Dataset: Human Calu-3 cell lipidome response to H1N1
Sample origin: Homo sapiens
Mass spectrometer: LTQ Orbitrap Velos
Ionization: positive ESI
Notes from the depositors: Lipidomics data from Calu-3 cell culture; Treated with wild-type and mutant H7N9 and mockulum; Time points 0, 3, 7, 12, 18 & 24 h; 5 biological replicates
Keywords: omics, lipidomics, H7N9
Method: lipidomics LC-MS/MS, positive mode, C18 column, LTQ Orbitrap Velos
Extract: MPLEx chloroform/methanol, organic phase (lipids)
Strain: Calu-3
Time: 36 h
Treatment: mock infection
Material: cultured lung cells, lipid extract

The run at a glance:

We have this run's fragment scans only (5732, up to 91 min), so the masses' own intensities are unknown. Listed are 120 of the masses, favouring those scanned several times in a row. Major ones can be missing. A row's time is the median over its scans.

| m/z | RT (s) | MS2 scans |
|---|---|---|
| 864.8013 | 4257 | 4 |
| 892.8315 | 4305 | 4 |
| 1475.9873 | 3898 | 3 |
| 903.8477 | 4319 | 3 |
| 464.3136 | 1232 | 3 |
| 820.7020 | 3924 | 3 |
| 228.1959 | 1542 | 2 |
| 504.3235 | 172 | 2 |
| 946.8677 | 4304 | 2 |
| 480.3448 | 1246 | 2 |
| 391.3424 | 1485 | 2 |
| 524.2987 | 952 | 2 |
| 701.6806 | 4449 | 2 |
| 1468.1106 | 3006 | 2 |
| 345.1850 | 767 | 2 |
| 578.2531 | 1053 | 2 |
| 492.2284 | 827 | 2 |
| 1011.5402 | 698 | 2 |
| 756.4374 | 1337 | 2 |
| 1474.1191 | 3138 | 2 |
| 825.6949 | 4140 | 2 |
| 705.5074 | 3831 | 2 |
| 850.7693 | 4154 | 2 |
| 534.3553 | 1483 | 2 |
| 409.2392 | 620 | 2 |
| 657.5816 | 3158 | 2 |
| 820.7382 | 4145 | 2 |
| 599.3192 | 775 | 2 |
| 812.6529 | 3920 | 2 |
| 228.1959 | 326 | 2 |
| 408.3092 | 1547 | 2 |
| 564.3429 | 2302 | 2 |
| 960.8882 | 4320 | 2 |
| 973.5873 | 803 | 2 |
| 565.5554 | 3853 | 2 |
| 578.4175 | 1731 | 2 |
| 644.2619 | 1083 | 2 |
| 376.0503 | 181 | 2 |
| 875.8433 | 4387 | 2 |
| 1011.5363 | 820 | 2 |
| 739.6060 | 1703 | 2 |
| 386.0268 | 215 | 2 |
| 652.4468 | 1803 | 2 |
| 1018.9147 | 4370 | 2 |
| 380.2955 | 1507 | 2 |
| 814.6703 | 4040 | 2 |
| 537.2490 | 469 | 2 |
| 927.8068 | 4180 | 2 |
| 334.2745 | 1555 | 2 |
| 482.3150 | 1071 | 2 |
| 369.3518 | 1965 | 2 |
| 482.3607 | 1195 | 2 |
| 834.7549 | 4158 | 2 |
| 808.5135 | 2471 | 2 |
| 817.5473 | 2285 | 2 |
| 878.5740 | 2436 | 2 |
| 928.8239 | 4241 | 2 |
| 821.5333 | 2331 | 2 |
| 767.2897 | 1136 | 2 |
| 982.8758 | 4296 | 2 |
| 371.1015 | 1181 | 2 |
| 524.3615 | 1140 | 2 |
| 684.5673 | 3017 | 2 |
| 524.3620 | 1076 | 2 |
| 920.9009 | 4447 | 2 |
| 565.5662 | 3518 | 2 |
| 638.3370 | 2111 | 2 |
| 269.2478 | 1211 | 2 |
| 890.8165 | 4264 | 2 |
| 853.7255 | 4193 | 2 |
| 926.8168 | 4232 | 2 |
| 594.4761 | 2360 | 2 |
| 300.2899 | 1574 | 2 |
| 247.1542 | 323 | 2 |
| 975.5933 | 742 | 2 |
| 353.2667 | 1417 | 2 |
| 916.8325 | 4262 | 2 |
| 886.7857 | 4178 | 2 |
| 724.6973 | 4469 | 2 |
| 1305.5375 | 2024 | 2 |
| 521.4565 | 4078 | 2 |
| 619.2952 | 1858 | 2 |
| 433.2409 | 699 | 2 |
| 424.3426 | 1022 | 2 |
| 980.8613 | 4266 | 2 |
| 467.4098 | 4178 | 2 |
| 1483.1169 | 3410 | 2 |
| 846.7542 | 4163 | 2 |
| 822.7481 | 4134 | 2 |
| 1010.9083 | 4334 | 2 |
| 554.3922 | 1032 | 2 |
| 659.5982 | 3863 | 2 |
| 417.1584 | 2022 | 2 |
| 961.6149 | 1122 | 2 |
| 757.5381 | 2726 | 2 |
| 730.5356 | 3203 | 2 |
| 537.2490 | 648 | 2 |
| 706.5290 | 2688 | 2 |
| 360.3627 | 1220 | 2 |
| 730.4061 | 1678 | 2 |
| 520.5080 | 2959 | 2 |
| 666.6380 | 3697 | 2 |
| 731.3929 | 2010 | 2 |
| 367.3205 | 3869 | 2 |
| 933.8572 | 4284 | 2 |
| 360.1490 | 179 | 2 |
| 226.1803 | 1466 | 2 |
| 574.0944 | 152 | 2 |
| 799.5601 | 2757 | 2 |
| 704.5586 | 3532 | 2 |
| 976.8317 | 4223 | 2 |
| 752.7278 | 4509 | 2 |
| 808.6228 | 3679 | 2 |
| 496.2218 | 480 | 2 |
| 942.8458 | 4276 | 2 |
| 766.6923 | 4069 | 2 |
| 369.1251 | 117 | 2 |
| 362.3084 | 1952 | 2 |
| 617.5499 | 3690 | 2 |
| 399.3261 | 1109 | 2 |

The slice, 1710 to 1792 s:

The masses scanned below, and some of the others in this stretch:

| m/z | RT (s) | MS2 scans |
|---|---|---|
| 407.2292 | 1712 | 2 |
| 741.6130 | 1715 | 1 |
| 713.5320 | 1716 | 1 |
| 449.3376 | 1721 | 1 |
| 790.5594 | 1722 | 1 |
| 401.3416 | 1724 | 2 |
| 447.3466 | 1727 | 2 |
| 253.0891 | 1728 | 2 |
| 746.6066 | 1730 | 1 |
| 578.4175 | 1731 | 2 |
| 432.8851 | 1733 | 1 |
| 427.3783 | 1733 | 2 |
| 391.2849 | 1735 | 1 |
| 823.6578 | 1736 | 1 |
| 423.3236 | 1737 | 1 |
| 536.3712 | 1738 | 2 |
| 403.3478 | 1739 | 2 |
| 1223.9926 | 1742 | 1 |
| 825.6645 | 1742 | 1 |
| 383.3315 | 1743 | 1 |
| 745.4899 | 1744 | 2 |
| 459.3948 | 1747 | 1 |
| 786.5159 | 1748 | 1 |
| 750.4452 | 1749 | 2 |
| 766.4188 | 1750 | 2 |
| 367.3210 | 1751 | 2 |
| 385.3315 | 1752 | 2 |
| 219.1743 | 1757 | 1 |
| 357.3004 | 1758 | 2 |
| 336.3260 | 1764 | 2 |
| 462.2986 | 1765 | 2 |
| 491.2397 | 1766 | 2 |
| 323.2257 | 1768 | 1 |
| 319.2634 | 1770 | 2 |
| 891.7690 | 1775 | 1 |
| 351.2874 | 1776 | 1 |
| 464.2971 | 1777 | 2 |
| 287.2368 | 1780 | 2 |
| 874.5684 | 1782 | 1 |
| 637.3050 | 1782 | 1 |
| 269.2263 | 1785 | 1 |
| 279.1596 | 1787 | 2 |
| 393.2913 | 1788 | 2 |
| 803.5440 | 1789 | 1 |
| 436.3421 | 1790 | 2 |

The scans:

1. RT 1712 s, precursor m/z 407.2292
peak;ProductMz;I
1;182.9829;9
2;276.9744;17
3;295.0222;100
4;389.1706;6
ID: The ion is C20H39O4S2+. A better scan would help confirm this. Some main peaks are unassigned, so the spectrum may be mixed.

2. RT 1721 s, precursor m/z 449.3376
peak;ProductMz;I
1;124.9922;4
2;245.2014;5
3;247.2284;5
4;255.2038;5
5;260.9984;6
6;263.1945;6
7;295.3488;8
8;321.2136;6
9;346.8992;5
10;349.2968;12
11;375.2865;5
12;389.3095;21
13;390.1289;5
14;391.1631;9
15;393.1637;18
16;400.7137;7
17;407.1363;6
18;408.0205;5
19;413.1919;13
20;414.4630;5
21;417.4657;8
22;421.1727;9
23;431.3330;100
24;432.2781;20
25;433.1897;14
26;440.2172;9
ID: Tentative composition C26H45N2O4+.

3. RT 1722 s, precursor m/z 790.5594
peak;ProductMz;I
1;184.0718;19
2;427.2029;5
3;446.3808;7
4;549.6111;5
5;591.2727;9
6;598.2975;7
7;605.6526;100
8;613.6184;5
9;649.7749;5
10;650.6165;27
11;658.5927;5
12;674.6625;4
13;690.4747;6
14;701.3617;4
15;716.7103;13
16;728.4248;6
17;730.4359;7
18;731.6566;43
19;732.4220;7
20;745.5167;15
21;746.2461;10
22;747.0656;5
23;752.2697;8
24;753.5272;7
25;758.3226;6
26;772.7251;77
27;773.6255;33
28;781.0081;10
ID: Tentative composition C42H81NO10P+. Some main peaks are unassigned, so the spectrum may be mixed.

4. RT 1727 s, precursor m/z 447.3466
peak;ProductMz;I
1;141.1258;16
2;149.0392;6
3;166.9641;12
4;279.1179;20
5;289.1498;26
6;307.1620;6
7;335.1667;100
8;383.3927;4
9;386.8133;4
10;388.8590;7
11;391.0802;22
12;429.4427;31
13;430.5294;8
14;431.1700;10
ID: Tentative composition C28H47O4+. Some main peaks are unassigned, so the spectrum may be mixed.

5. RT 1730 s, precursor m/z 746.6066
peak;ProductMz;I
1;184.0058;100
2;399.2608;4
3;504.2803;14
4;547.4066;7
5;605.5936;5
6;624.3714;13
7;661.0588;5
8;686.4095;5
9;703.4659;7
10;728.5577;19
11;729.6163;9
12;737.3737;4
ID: Tentative composition C42H85NO7P+. A better scan would help confirm this.

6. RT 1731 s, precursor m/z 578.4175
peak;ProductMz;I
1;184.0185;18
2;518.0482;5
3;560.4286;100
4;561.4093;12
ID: The ion is C30H61NO7P+. A better scan would help confirm this. Some main peaks are unassigned, so the spectrum may be mixed.

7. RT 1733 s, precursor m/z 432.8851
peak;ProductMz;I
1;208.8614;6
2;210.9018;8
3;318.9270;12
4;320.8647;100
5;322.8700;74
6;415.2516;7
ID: Likely inorganic or metal-containing ion. A better scan would help confirm this.

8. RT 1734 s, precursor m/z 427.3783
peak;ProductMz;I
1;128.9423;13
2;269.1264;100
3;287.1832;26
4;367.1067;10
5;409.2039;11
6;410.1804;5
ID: The ion is C26H51O4+. A better scan would help confirm this. Some main peaks are unassigned, so the spectrum may be mixed.

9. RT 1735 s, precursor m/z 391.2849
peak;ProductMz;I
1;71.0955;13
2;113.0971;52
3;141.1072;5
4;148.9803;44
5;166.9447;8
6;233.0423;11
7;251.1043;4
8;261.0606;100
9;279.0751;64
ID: Tentative composition C24H39O4+. A better scan would help confirm this. Some main peaks are unassigned, so the spectrum may be mixed.

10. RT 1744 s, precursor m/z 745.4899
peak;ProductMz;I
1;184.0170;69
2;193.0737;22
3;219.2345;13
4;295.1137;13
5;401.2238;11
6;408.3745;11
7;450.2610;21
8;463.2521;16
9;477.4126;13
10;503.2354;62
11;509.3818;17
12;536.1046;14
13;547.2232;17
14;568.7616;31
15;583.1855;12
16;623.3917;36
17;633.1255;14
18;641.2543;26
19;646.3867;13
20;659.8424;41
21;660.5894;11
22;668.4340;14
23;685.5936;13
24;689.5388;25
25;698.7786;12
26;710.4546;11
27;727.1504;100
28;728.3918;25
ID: Tentative composition C44H65N4O6+. Another ion of the same compound would help confirm this.

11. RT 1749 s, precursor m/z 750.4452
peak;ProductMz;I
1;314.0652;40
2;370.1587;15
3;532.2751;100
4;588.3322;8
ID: Tentative composition C44H61N3NaO6+. A better scan would help confirm this.

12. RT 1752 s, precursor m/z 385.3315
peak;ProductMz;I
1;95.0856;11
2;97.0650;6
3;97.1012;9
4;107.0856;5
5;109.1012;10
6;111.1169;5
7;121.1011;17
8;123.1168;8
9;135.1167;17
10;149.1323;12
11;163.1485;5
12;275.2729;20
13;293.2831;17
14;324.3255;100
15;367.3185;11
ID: The ion is C23H45O4+.

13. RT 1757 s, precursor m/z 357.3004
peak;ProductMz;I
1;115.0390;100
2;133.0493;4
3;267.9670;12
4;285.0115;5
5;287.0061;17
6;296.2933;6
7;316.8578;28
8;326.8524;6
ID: Tentative composition C21H41O4+.
Peaks:
  115.0390: C5H7O3+
  133.0493: C5H9O4+

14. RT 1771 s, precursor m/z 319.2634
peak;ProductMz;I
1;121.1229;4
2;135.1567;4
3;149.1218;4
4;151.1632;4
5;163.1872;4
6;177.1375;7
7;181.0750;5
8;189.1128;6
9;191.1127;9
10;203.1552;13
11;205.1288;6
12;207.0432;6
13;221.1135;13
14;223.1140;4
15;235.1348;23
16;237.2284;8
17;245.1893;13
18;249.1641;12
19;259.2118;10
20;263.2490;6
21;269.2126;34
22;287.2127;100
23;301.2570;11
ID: Tentative composition C21H35O2+. Some main peaks are unassigned, so the spectrum may be mixed.

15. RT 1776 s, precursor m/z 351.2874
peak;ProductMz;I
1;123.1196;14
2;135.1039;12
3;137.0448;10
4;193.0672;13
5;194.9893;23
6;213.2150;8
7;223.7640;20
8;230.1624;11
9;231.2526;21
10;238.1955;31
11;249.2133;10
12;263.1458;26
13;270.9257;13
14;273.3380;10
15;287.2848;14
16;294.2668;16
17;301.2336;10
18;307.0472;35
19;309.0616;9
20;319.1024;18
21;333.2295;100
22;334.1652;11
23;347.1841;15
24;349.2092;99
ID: Tentative composition C20H40NaO3+. A better scan would help confirm this.

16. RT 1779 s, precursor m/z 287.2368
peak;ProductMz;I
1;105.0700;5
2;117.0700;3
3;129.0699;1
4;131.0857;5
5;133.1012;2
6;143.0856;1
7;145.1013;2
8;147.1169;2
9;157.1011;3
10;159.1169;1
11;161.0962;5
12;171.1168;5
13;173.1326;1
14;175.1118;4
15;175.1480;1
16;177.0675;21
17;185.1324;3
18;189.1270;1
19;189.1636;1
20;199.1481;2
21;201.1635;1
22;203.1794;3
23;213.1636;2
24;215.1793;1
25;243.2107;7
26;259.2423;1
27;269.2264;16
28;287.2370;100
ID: The ion is C20H31O+.
Peaks:
  105.0700: C8H9+
  117.0700: C9H9+
  129.0699: C10H9+
  131.0857: C10H11+
  133.1012: C10H13+
  143.0856: C11H11+
  145.1013: C11H13+
  147.1169: C11H15+
  157.1011: C12H13+
  159.1169: C12H15+
  161.0962: C11H13O+
  171.1168: C13H15+
  173.1326: C13H17+
  175.1118: C12H15O+
  175.1480: C13H19+
  185.1324: C14H17+
  189.1270: C13H17O+ loss of C7H14
  189.1636: C14H21+ loss of C6H10O
  199.1481: C15H19+ loss of C5H12O
  201.1635: C15H21+ loss of C5H10O
  203.1794: C15H23+ loss of C5H8O
  213.1636: C16H21+ loss of C4H10O
  215.1793: C16H23+ loss of C4H8O
  243.2107: C18H27+ loss of C2H4O
  259.2423: C19H31+ loss of CO
  269.2264: C20H29+ loss of H2O
  287.2370: precursor

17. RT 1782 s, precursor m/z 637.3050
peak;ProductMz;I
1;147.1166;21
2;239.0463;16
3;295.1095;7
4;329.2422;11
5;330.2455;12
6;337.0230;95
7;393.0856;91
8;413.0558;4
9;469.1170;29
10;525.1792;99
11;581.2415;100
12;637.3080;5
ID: Tentative composition C33H51O8P2+.
Candidates for C33H50O8P2 [M+H]+, with the chance of each:
  0.28 CC(C)(C)c1ccc(OP2(=O)OCC3(CO2)COP(=O)(Oc2ccc(C(C)(C)C)cc2C(C)(C)C)OC3)c(C(C)(C)C)c1
  0.72 other
Peaks:
  147.1166: C11H15+
  239.0463: C11H12O4P+
  295.1095: C15H20O4P+
  337.0230: C11H15O8P2+
  393.0856: C15H23O8P2+
  413.0558: C17H19O8P2+
  469.1170: C21H27O8P2+
  525.1792: C25H35O8P2+
  581.2415: C29H43O8P2+ loss of C4H8
  637.3080: precursor

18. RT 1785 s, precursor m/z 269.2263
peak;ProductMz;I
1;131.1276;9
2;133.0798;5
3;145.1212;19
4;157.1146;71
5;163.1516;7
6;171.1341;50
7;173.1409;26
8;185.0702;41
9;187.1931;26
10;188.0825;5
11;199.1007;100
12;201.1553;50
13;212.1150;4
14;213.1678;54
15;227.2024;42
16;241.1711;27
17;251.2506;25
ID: Tentative composition C20H29+. Another ion of the same compound would help confirm this. Some main peaks are unassigned, so the spectrum may be mixed.

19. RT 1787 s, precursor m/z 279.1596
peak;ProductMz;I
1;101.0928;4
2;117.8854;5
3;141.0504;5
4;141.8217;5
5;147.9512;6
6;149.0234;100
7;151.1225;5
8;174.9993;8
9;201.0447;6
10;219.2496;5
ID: Ion C16H23O4+, likely [M+H]+ of C16H22O4; structure open. Class: Benzene and substituted derivatives.
Candidates for C16H22O4 [M+H]+, with the chance of each:
  0.18 Diisobutyl phthalate, CC(C)COC(=O)c1ccccc1C(=O)OCC(C)C
  0.06 Octyl hydrogen phthalate, CCCCCCCCOC(=O)c1ccccc1C(=O)O
  0.05 Dibutyl phthalate, CCCCOC(=O)c1ccccc1C(=O)OCCCC
  0.71 other
Peaks:
  149.0234: C8H5O3+

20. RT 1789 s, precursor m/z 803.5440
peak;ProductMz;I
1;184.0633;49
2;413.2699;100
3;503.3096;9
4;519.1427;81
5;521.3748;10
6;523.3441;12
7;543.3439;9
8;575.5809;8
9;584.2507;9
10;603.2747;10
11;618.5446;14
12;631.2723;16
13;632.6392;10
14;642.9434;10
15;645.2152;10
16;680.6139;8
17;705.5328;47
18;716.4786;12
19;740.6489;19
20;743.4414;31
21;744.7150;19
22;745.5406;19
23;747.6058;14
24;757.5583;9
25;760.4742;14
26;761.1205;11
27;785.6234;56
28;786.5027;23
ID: Tentative composition C48H76NaO8+.

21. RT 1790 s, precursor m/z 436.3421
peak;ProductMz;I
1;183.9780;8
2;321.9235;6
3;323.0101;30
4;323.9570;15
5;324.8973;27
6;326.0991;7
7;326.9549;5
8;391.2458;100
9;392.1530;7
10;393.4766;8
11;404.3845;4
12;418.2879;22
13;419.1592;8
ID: Tentative composition C26H46NO4+.

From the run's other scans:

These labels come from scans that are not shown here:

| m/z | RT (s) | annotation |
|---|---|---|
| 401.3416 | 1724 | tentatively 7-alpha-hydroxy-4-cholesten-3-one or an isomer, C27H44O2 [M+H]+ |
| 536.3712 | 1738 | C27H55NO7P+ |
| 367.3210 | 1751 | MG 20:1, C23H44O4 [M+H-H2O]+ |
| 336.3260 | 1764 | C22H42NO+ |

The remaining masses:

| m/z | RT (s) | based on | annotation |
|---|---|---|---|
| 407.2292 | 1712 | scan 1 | probably C20H39O4S2+ (the spectrum may be mixed) |
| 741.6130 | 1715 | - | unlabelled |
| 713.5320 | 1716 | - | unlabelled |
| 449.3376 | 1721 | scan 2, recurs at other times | tentatively C26H45N2O4+ (perhaps background, or a peak's tail) |
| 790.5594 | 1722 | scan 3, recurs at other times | tentatively C42H81NO10P+ (the spectrum may be mixed) (perhaps background, or a peak's tail) |
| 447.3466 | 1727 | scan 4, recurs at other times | tentatively C28H47O4+ (the spectrum may be mixed) (perhaps background, or a peak's tail) |
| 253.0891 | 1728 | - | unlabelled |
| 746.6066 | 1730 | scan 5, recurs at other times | tentatively C42H85NO7P+ (perhaps background, or a peak's tail) |
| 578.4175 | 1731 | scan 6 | probably C30H61NO7P+ (the spectrum may be mixed) |
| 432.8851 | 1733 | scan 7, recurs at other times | probably an inorganic or metal-containing ion (perhaps background, or a peak's tail) |
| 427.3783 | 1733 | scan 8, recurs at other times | probably C26H51O4+ (the spectrum may be mixed) (perhaps background, or a peak's tail) |
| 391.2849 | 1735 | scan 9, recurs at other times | tentatively C24H39O4+ (the spectrum may be mixed) (perhaps background, or a peak's tail) |
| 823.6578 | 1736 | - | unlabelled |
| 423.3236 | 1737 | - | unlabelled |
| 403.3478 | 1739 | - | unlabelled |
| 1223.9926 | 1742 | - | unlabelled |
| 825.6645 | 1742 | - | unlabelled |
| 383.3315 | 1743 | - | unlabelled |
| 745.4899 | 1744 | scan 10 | tentatively C44H65N4O6+ |
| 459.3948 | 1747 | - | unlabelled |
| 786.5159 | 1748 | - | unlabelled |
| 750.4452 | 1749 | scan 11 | tentatively C44H61N3NaO6+ |
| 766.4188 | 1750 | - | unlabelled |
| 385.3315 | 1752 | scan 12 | probably C23H45O4+ |
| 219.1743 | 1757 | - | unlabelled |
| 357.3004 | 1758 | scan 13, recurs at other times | tentatively C21H41O4+ (perhaps background, or a peak's tail) |
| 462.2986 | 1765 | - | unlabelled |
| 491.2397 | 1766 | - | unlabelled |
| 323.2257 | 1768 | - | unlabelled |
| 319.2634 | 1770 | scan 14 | tentatively C21H35O2+ (the spectrum may be mixed) |
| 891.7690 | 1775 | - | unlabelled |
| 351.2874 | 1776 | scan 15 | tentatively C20H40NaO3+ |
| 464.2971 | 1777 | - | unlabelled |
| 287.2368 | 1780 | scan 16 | C20H31O+ |
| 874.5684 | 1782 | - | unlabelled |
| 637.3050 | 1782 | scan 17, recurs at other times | tentatively C33H51O8P2+ (perhaps background, or a peak's tail) |
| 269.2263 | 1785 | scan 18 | tentatively C20H29+ (the spectrum may be mixed) |
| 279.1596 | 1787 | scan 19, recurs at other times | probably C16H22O4 [M+H]+ (perhaps background, or a peak's tail) |
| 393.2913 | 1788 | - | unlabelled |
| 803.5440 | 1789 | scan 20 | tentatively C48H76NaO8+ |
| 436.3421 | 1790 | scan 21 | tentatively C26H46NO4+ |